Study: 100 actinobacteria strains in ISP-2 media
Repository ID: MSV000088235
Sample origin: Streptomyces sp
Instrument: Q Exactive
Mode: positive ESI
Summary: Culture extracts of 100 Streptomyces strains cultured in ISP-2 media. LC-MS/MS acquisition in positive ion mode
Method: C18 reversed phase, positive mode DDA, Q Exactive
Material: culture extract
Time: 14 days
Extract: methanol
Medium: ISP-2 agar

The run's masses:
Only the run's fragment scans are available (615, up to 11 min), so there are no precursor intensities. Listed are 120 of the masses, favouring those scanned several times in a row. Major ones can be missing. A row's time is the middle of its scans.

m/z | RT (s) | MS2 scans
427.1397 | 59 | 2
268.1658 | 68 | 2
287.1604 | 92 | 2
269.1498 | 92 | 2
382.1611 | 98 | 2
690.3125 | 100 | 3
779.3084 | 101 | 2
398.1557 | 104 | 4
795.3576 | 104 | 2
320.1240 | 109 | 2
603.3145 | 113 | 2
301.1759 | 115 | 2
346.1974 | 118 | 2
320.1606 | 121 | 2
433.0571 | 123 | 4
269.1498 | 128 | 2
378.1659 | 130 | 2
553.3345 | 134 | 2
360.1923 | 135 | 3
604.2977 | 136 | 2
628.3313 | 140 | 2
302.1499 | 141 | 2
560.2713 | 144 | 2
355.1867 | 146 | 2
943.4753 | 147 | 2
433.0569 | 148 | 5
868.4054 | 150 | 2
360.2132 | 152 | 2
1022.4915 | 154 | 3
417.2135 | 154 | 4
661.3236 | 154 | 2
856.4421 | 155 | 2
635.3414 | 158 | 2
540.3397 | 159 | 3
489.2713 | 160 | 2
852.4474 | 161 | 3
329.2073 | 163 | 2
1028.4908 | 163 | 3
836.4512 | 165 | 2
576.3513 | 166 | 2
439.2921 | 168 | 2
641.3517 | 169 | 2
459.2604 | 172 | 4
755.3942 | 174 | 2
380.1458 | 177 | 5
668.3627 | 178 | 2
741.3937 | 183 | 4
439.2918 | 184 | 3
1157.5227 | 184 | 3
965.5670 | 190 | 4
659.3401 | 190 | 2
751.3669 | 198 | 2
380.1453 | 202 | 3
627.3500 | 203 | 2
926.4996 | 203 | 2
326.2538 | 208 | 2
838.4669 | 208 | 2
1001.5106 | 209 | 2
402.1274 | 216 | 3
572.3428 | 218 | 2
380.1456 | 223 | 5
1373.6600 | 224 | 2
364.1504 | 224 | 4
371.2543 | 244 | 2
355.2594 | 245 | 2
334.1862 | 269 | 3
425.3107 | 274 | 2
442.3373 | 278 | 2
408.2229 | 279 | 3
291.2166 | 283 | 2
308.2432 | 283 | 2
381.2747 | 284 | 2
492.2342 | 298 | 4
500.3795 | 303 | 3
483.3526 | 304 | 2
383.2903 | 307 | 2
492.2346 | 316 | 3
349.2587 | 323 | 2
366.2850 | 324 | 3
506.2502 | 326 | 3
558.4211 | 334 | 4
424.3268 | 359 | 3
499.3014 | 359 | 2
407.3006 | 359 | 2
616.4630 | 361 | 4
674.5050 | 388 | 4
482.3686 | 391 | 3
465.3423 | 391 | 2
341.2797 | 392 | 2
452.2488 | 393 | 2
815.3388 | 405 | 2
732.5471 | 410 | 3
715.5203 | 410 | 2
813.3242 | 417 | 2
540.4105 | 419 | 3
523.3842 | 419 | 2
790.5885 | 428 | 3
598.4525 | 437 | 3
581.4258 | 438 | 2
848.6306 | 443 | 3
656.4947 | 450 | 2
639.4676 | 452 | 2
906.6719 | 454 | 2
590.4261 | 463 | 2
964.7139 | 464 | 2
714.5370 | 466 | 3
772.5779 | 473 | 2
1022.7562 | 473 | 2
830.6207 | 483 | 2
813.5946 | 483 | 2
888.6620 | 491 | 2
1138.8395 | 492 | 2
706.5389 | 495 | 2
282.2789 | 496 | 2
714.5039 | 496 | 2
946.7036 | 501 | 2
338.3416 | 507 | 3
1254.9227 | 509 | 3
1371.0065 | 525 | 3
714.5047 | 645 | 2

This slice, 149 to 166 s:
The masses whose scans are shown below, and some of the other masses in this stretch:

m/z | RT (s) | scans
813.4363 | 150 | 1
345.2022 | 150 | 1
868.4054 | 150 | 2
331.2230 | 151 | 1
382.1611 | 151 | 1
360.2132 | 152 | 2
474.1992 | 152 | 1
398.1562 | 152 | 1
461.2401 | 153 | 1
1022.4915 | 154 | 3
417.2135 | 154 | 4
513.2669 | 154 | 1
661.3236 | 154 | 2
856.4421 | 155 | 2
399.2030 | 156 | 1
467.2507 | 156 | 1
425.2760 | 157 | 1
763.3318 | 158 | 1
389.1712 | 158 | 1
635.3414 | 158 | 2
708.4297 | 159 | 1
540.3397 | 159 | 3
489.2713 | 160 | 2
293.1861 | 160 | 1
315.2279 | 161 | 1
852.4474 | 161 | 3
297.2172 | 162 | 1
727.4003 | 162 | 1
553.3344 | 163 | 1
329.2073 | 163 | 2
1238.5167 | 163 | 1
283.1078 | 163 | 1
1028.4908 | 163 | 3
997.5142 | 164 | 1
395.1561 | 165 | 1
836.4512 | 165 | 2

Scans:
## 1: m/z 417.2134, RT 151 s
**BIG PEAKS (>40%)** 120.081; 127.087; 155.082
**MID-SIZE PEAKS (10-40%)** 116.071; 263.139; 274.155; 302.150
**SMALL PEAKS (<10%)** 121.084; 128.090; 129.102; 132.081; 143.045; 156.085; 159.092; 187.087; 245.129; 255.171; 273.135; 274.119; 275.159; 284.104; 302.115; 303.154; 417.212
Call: Ion C21H29N4O5+, likely [M+H]+ of C21H28N4O5; structure open. Confidence 1.00. Class: Polypeptides.
Candidates for C21H28N4O5 [M+H]+, with the chance of each: NCC(=O)N1CCCC1C(=O)NC(Cc1ccccc1)C(=O)N1CCCC1C(=O)O (in silico) (0.16); other (0.84)
Annotated peaks: 116.071 C5H10NO2+; 120.081 C8H10N+; 127.087 C6H11N2O+; 155.082 C7H11N2O2+; 263.139 C14H19N2O3+; 274.155 C15H20N3O2+; 302.150 C16H20N3O3+; 417.212 C21H29N4O5+ (precursor)

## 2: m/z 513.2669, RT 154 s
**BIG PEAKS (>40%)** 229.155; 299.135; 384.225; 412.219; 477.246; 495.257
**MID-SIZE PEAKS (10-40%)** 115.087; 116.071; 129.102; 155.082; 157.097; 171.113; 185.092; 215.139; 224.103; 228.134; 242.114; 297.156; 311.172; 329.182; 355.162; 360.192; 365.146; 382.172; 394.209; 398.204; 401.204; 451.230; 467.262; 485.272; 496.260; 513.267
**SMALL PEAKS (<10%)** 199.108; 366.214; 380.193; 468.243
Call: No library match. Tentative formulas, best first: C22H37N6O8+, score 0.45. Losses from the precursor: H2O to 495.257, CO to 485.272, 2 H2O to 477.246, C5H7NO3 to 384.225. By mass alone: 157.097 C7H13N2O2+, 155.082 C7H11N2O2+, 129.102 C6H13N2O+, 116.071 C5H10NO2+, 115.087 C5H11N2O+.

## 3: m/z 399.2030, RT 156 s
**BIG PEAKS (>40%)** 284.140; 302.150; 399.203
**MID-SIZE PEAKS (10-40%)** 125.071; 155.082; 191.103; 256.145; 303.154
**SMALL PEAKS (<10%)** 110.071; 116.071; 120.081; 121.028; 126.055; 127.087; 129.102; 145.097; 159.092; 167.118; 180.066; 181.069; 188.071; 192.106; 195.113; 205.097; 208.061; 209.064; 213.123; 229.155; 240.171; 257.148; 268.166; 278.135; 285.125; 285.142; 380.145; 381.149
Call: [M+H]+ of C21H26N4O4; a weak lead is O=C(O)C(Cc1c[nH]c2ccccc12)NC(=O)C1CCCN1C(=O)C1CCCN1 or something close to it. Confidence 0.52.
Candidates for C21H26N4O4 [M+H]+, with the chance of each: O=C(O)C(Cc1c[nH]c2ccccc12)NC(=O)C1CCCN1C(=O)C1CCCN1 (0.41); other (0.59)
Annotated peaks: 116.071 C5H10NO2+; 121.028 C7H5O2+; 125.071 C6H9N2O+; 126.055 C6H8NO2+; 127.087 C6H11N2O+; 129.102 C6H13N2O+; 155.082 C7H11N2O2+; 159.092 C10H11N2+; 180.066 C9H10NO3+; 188.071 C11H10NO2+; 191.103 C7H15N2O4+; 195.113 C10H15N2O2+; 205.097 C11H13N2O2+; 208.061 C10H10NO4+; 213.123 C10H17N2O3+; 256.145 C15H18N3O+; 284.140 C16H18N3O2+; 302.150 C16H20N3O3+ (C5H7NO lost); 399.203 C21H27N4O4+ (precursor)

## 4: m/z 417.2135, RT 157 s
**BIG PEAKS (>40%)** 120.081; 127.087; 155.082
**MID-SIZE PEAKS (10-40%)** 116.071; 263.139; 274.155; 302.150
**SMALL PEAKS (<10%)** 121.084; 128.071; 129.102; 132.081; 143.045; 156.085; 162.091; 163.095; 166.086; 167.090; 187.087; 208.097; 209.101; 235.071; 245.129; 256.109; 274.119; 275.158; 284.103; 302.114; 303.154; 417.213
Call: Ion C21H29N4O5+, likely [M+H]+ of C21H28N4O5; structure open. Confidence 1.00.
Candidates for C21H28N4O5 [M+H]+, with the chance of each: NCC(=O)N1CCCC1C(=O)NC(Cc1ccccc1)C(=O)N1CCCC1C(=O)O (in silico) (0.16); other (0.84)
Annotated peaks: 116.071 C5H10NO2+; 120.081 C8H10N+; 127.087 C6H11N2O+; 155.082 C7H11N2O2+; 162.091 C10H12NO+; 166.086 C9H12NO2+; 263.139 C14H19N2O3+; 274.119 C14H16N3O3+; 274.155 C15H20N3O2+; 302.150 C16H20N3O3+; 417.213 C21H29N4O5+ (precursor)

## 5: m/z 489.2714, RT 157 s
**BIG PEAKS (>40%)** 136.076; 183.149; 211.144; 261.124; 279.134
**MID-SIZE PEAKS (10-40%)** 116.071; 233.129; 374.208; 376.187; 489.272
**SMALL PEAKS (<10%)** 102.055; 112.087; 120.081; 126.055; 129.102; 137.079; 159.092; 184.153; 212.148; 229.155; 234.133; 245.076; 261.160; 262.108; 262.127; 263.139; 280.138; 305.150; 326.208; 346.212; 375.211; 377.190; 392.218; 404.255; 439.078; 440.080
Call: [M+H]+ of C25H36N4O6; a weak lead is CC(C)CC(N)C(=O)N1CCCC1C(=O)NC(Cc1ccc(O)cc1)C(=O)N1CCCC1C(=O)O or something close to it. Confidence 0.52. Class: Polypeptides.
Candidates for C25H36N4O6 [M+H]+, with the chance of each: CC(C)CC(N)C(=O)N1CCCC1C(=O)NC(Cc1ccc(O)cc1)C(=O)N1CCCC1C(=O)O (0.34); CCC(C)C(N)C(=O)N1CCCC1C(=O)NC(Cc1ccc(O)cc1)C(=O)N1CCCC1C(=O)O (in silico) (0.06); other (0.60)
Annotated peaks: 116.071 C5H10NO2+; 120.081 C8H10N+; 129.102 C6H13N2O+; 136.076 C8H10NO+; 183.149 C10H19N2O+; 211.144 C11H19N2O2+; 233.129 C13H17N2O2+; 261.124 C14H17N2O3+; 262.108 C14H16NO4+; 263.139 C14H19N2O3+; 279.134 C14H19N2O4+; 374.208 C20H28N3O4+; 376.187 C19H26N3O5+; 489.272 C25H37N4O6+ (precursor)

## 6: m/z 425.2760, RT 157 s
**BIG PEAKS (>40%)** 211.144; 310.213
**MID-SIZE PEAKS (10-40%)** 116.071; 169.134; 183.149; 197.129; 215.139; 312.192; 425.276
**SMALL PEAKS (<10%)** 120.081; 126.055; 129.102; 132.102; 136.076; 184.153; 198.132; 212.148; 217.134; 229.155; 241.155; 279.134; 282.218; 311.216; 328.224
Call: Ion C21H37N4O5+, likely [M+H]+ of C21H36N4O5; structure open. Confidence 0.99.
Candidates for C21H36N4O5 [M+H]+, with the chance of each: CC(C)CC(N)C(=O)N1CCCC1C(=O)NC(C(=O)N1CCCC1C(=O)O)C(C)C (in silico) (0.14); CCC(C)C(N)C(=O)N1CCCC1C(=O)NC(C(=O)N1CCCC1C(=O)O)C(C)C (in silico) (0.04); other (0.82)
Annotated peaks: 116.071 C5H10NO2+; 169.134 C9H17N2O+; 183.149 C10H19N2O+; 197.129 C10H17N2O2+; 211.144 C11H19N2O2+; 215.139 C10H19N2O3+; 279.134 C14H19N2O4+; 282.218 C15H28N3O2+; 310.213 C16H28N3O3+; 312.192 C15H26N3O4+; 425.276 C21H37N4O5+ (precursor)

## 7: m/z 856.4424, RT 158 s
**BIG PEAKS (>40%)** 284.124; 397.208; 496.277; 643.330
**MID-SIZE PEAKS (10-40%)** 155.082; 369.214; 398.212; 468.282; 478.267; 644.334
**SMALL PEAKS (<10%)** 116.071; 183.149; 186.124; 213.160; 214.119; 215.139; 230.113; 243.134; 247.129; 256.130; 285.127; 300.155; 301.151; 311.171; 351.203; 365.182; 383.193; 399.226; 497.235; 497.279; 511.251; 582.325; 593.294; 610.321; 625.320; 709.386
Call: Ion C37H62N9O14+, likely [M+H]+ of C37H61N9O14; structure open. Confidence 0.83. Class: Carboxylic acids and derivatives.
Candidates for C37H61N9O14 [M+H]+, with the chance of each: CCC(C)C(NC(=O)C(CCC(=O)O)NC(=O)CNC(=O)C1CCCN1C(=O)C(NC(=O)C(N)CC(N)=O)C(C)C)C(=O)NC(C(=O)NC(CCC(=O)O)C(=O)O)C(C)C (in silico) (0.07); CC(C)CC(NC(=O)C(CCC(=O)O)NC(=O)CNC(=O)C1CCCN1C(=O)C(NC(=O)C(N)CC(N)=O)C(C)C)C(=O)NC(C(=O)NC(CCC(=O)O)C(=O)O)C(C)C (in silico) (0.04); other (0.89)
Annotated peaks: 155.082 C7H11N2O2+; 186.124 C8H16N3O2+; 213.160 C11H21N2O2+; 214.119 C9H16N3O3+; 230.113 C9H16N3O4+

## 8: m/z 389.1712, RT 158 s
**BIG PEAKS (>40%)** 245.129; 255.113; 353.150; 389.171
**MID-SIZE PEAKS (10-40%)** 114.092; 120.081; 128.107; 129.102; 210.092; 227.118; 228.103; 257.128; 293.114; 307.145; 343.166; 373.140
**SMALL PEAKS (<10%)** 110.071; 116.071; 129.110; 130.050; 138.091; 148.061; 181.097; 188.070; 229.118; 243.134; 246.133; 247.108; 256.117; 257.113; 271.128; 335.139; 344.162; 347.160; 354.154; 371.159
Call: The ion is C20H25N2O6+. Confidence 0.99.
Annotated peaks: 114.092 C6H12NO+; 116.071 C5H10NO2+; 120.081 C8H10N+; 128.107 C7H14NO+; 129.102 C6H13N2O+; 130.050 C5H8NO3+; 138.091 C8H12NO+; 148.061 C5H10NO4+; 181.097 C9H13N2O2+; 188.070 C11H10NO2+; 210.092 C14H12NO+; 227.118 C14H15N2O+; 228.103 C14H14NO2+; 229.118 C10H17N2O4+; 243.134 C11H19N2O4+; 245.129 C14H17N2O2+; 247.108 C13H15N2O3+; 255.113 C15H15N2O2+; 257.113 C11H17N2O5+; 257.128 C15H17N2O2+; 271.128 C12H19N2O5+; 293.114 C14H17N2O5+ (C6H8O lost); 307.145 C19H19N2O2+; 335.139 C20H19N2O3+ (3 H2O lost); 343.166 C19H23N2O4+ (CH2O2 lost); 347.160 C18H23N2O5+ (C2H2O lost); 353.150 C20H21N2O4+ (2 H2O lost); 371.159 C20H23N2O5+ (H2O lost); 373.140 C19H21N2O6+ (CH4 lost); 389.171 C20H25N2O6+ (precursor)

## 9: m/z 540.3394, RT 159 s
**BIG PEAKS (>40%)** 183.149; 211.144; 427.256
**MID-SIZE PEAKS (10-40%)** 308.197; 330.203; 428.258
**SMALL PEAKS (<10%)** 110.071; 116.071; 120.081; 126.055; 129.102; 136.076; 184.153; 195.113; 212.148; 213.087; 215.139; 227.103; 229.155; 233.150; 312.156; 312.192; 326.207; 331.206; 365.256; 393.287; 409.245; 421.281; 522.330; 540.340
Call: Ion C26H46N5O7+, likely [M+H]+ of C26H45N5O7; structure open. Confidence 0.97. Class: Polypeptides.
Candidates for C26H45N5O7 [M+H]+, with the chance of each: CCC(C)C(N)C(=O)N1CCCC1C(=O)N1CCCC1C(=O)NC(CC(C)C)C(=O)NC(C(=O)O)C(C)O (0.46); CCC(C)C(N)C(=O)N1CCCC1C(=O)N1CCCC1C(=O)NC(C(=O)NC(C(=O)O)C(C)O)C(C)CC (in silico) (0.04); CC(C)CC(N)C(=O)N1CCCC1C(=O)N1CCCC1C(=O)NC(CC(C)C)C(=O)NC(C(=O)O)C(C)O (in silico) (0.03); other (0.47)
Annotated peaks: 126.055 C6H8NO2+; 129.102 C6H13N2O+; 183.149 C10H19N2O+; 211.144 C11H19N2O2+; 308.197 C16H26N3O3+; 312.192 C15H26N3O4+; 330.203 C15H28N3O5+; 421.281 C22H37N4O4+; 427.256 C20H35N4O6+; 540.340 C26H46N5O7+ (precursor)

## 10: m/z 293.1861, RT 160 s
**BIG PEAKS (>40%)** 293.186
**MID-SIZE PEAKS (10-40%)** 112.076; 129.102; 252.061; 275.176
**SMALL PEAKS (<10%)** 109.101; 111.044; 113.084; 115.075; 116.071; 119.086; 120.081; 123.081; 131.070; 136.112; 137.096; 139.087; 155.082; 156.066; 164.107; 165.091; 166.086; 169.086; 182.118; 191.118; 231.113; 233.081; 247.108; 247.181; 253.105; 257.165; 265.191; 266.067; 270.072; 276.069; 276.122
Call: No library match. No formula scored well. Losses from the precursor: H2O to 275.176, CO to 265.191. By mass alone: 164.107 C10H14NO+, 156.066 C7H10NO3+, 139.087 C7H11N2O+, 137.096 C9H13O+, 136.112 C9H14N+, 131.070 C6H11O3+, 129.102 C6H13N2O+, 123.081 C8H11O+, 120.081 C8H10N+, 119.086 C9H11+, 116.071 C5H10NO2+, 115.075 C6H11O2+, 112.076 C6H10NO+, 109.101 C8H13+.

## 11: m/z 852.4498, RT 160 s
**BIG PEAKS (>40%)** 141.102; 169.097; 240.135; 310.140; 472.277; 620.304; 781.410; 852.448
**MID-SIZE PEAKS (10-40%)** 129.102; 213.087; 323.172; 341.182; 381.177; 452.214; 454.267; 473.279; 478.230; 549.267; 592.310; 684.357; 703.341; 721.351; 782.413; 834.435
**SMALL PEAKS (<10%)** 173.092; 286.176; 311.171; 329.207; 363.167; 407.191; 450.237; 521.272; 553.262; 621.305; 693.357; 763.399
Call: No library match. No formula scored well. By mass alone: 173.092 C7H13N2O3+, 169.097 C8H13N2O2+, 141.102 C7H13N2O+.

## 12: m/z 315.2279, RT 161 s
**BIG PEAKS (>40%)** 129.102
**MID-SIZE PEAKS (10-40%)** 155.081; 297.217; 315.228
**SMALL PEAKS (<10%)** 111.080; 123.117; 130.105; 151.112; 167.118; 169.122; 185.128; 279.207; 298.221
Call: Ion C16H31N2O4+, likely [M+H]+ of C16H30N2O4; structure open. Confidence 0.83.
Annotated peaks: 129.102 C6H13N2O+; 155.081 C7H11N2O2+; 169.122 C10H17O2+; 185.128 C9H17N2O2+; 279.207 C16H27N2O2+ (2 H2O lost); 297.217 C16H29N2O3+ (H2O lost); 315.228 C16H31N2O4+ (precursor)

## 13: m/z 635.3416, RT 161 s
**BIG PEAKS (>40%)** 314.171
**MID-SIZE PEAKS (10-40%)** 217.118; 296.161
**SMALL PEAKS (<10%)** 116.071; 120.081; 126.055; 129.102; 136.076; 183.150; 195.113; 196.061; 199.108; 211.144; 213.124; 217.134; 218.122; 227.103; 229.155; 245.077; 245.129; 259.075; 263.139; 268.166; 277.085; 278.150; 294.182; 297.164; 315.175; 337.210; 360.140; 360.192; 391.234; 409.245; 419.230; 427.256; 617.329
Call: Ion C30H47N6O9+, likely [M+H]+ of C30H46N6O9; structure open. Confidence 0.75.
Candidates for C30H46N6O9 [M+H]+, with the chance of each: CC(C)CC(NC(=O)C1CCCN1C(=O)C1CCC(=O)N1)C(=O)N1CCCC1C(=O)N1CCCC1C(=O)NC(C(=O)O)C(C)O (in silico) (0.10); CCC(C)C(NC(=O)C1CCCN1C(=O)C1CCC(=O)N1)C(=O)N1CCCC1C(=O)N1CCCC1C(=O)NC(C(=O)O)C(C)O (in silico) (0.03); other (0.87)
Annotated peaks: 183.150 C10H19N2O+; 199.108 C9H15N2O3+; 211.144 C11H19N2O2+; 217.134 C13H17N2O+; 245.129 C14H17N2O2+; 296.161 C14H22N3O4+; 314.171 C14H24N3O5+; 427.256 C20H35N4O6+

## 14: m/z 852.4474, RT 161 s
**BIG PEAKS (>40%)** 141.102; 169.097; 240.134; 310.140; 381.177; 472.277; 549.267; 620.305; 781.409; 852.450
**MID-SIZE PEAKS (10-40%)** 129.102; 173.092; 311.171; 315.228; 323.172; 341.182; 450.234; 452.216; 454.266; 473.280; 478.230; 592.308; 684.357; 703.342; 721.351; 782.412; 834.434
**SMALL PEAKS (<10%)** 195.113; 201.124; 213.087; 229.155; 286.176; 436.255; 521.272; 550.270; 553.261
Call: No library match. No formula scored well. Losses from the precursor: H2O to 834.434. By mass alone: 169.097 C8H13N2O2+, 141.102 C7H13N2O+, 129.102 C6H13N2O+.

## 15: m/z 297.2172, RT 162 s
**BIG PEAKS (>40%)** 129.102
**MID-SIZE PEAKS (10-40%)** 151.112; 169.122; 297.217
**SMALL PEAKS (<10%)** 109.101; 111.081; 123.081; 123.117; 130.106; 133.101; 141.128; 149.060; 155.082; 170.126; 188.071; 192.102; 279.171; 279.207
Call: Comes out with scan 12, and the two masses fit one molecule, C16H30N2O4, as [M+H]+ there and [M+H-H2O]+ here. So this ion is probably C16H29N2O3+.
Annotated peaks: 111.081 C7H11O+; 123.117 C9H15+; 129.102 C6H13N2O+; 151.112 C10H15O+; 155.082 C7H11N2O2+; 169.122 C10H17O2+; 279.207 C16H27N2O2+ (H2O lost); 297.217 C16H29N2O3+ (precursor)

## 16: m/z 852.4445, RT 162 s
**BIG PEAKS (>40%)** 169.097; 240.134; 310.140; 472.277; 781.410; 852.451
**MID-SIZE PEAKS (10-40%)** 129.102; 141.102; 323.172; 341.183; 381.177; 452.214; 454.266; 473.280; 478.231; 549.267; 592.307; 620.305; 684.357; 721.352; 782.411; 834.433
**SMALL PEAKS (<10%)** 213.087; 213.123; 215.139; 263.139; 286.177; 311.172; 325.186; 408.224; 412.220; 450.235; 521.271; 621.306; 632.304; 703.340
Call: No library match. No formula scored well. Losses from the precursor: H2O to 834.433. By mass alone: 169.097 C8H13N2O2+, 141.102 C7H13N2O+, 129.102 C6H13N2O+.

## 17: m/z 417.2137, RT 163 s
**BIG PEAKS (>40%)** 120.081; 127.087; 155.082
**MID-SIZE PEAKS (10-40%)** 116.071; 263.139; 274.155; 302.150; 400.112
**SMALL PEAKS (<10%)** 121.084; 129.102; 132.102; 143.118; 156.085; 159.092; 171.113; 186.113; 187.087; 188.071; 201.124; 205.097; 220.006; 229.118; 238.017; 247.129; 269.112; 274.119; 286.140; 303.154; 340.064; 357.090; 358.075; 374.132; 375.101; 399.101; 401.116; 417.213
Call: Ion C21H29N4O5+, likely [M+H]+ of C21H28N4O5; structure open. Confidence 0.97. Class: Polypeptides.
Candidates for C21H28N4O5 [M+H]+, with the chance of each: NCC(=O)N1CCCC1C(=O)NC(Cc1ccccc1)C(=O)N1CCCC1C(=O)O (in silico) (0.16); other (0.84)
Annotated peaks: 116.071 C5H10NO2+; 120.081 C8H10N+; 127.087 C6H11N2O+; 143.118 C7H15N2O+; 155.082 C7H11N2O2+; 188.071 C11H10NO2+; 201.124 C9H17N2O3+; 247.129 C10H19N2O5+; 263.139 C14H19N2O3+; 274.155 C15H20N3O2+; 302.150 C16H20N3O3+; 417.213 C21H29N4O5+ (precursor)

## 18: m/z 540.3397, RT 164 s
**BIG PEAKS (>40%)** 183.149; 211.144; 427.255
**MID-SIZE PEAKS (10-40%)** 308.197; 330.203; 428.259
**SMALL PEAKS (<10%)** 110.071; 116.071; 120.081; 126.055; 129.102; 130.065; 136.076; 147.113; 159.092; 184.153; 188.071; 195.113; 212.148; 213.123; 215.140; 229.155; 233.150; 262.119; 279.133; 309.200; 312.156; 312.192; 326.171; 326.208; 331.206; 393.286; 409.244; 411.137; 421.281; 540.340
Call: Ion C26H46N5O7+, likely [M+H]+ of C26H45N5O7; structure open. Confidence 0.96. Class: Polypeptides.
Candidates for C26H45N5O7 [M+H]+, with the chance of each: CCC(C)C(N)C(=O)N1CCCC1C(=O)N1CCCC1C(=O)NC(CC(C)C)C(=O)NC(C(=O)O)C(C)O (0.46); CCC(C)C(N)C(=O)N1CCCC1C(=O)N1CCCC1C(=O)NC(C(=O)NC(C(=O)O)C(C)O)C(C)CC (in silico) (0.04); CC(C)CC(N)C(=O)N1CCCC1C(=O)N1CCCC1C(=O)NC(CC(C)C)C(=O)NC(C(=O)O)C(C)O (in silico) (0.03); other (0.47)
Annotated peaks: 120.081 C8H10N+; 126.055 C6H8NO2+; 129.102 C6H13N2O+; 136.076 C8H10NO+; 183.149 C10H19N2O+; 211.144 C11H19N2O2+; 308.197 C16H26N3O3+; 312.192 C15H26N3O4+; 330.203 C15H28N3O5+; 421.281 C22H37N4O4+; 427.255 C20H35N4O6+; 540.340 C26H46N5O7+ (precursor)

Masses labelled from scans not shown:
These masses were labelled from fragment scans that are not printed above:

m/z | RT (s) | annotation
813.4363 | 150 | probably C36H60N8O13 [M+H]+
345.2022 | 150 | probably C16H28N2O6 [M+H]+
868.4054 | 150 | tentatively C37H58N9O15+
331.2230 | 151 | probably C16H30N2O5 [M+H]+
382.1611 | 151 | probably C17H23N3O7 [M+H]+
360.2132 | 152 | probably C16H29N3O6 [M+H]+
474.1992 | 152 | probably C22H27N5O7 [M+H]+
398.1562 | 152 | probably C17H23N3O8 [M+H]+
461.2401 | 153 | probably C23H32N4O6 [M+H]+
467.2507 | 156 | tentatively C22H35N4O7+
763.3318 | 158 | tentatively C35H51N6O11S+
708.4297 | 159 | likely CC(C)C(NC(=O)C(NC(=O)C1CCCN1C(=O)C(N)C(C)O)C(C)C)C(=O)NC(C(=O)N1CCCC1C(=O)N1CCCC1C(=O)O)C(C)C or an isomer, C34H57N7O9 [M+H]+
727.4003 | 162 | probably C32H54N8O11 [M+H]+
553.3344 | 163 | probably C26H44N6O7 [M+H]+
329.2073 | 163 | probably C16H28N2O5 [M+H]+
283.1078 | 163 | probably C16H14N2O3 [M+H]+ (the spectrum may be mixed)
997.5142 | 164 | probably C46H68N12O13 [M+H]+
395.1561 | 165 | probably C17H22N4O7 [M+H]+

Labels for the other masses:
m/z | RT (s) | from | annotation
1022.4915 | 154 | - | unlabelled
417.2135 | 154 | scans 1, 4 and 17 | probably C21H28N4O5 [M+H]+
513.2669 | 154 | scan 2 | unlabelled
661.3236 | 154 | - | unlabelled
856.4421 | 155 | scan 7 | probably C37H61N9O14 [M+H]+
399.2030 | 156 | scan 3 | tentatively O=C(O)C(Cc1c[nH]c2ccccc12)NC(=O)C1CCCN1C(=O)C1CCCN1 or an isomer, C21H26N4O4 [M+H]+
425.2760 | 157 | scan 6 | probably C21H36N4O5 [M+H]+
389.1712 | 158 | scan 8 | C20H25N2O6+
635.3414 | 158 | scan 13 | probably C30H46N6O9 [M+H]+
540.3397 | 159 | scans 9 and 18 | probably C26H45N5O7 [M+H]+
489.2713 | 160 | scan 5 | tentatively CC(C)CC(N)C(=O)N1CCCC1C(=O)NC(Cc1ccc(O)cc1)C(=O)N1CCCC1C(=O)O or an isomer, C25H36N4O6 [M+H]+
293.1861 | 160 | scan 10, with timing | probably [M+H-2H2O]+ of the molecule that gives 329.2073 (C16H28N2O5)
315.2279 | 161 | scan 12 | probably C16H30N2O4 [M+H]+
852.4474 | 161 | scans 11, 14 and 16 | unlabelled
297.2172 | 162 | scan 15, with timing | probably [M+H-H2O]+ of the molecule that gives 315.2279 (C16H30N2O4)
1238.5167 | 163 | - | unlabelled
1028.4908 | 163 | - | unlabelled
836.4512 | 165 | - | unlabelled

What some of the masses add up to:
- At 161 s, 2 masses probably come from one molecule, C16H30N2O4: 315.2279 [M+H]+ and 297.2172 [M+H-H2O]+.
- At 163 s, 2 masses probably come from one molecule, C16H28N2O5: 329.2073 [M+H]+ and 293.1861 [M+H-2H2O]+.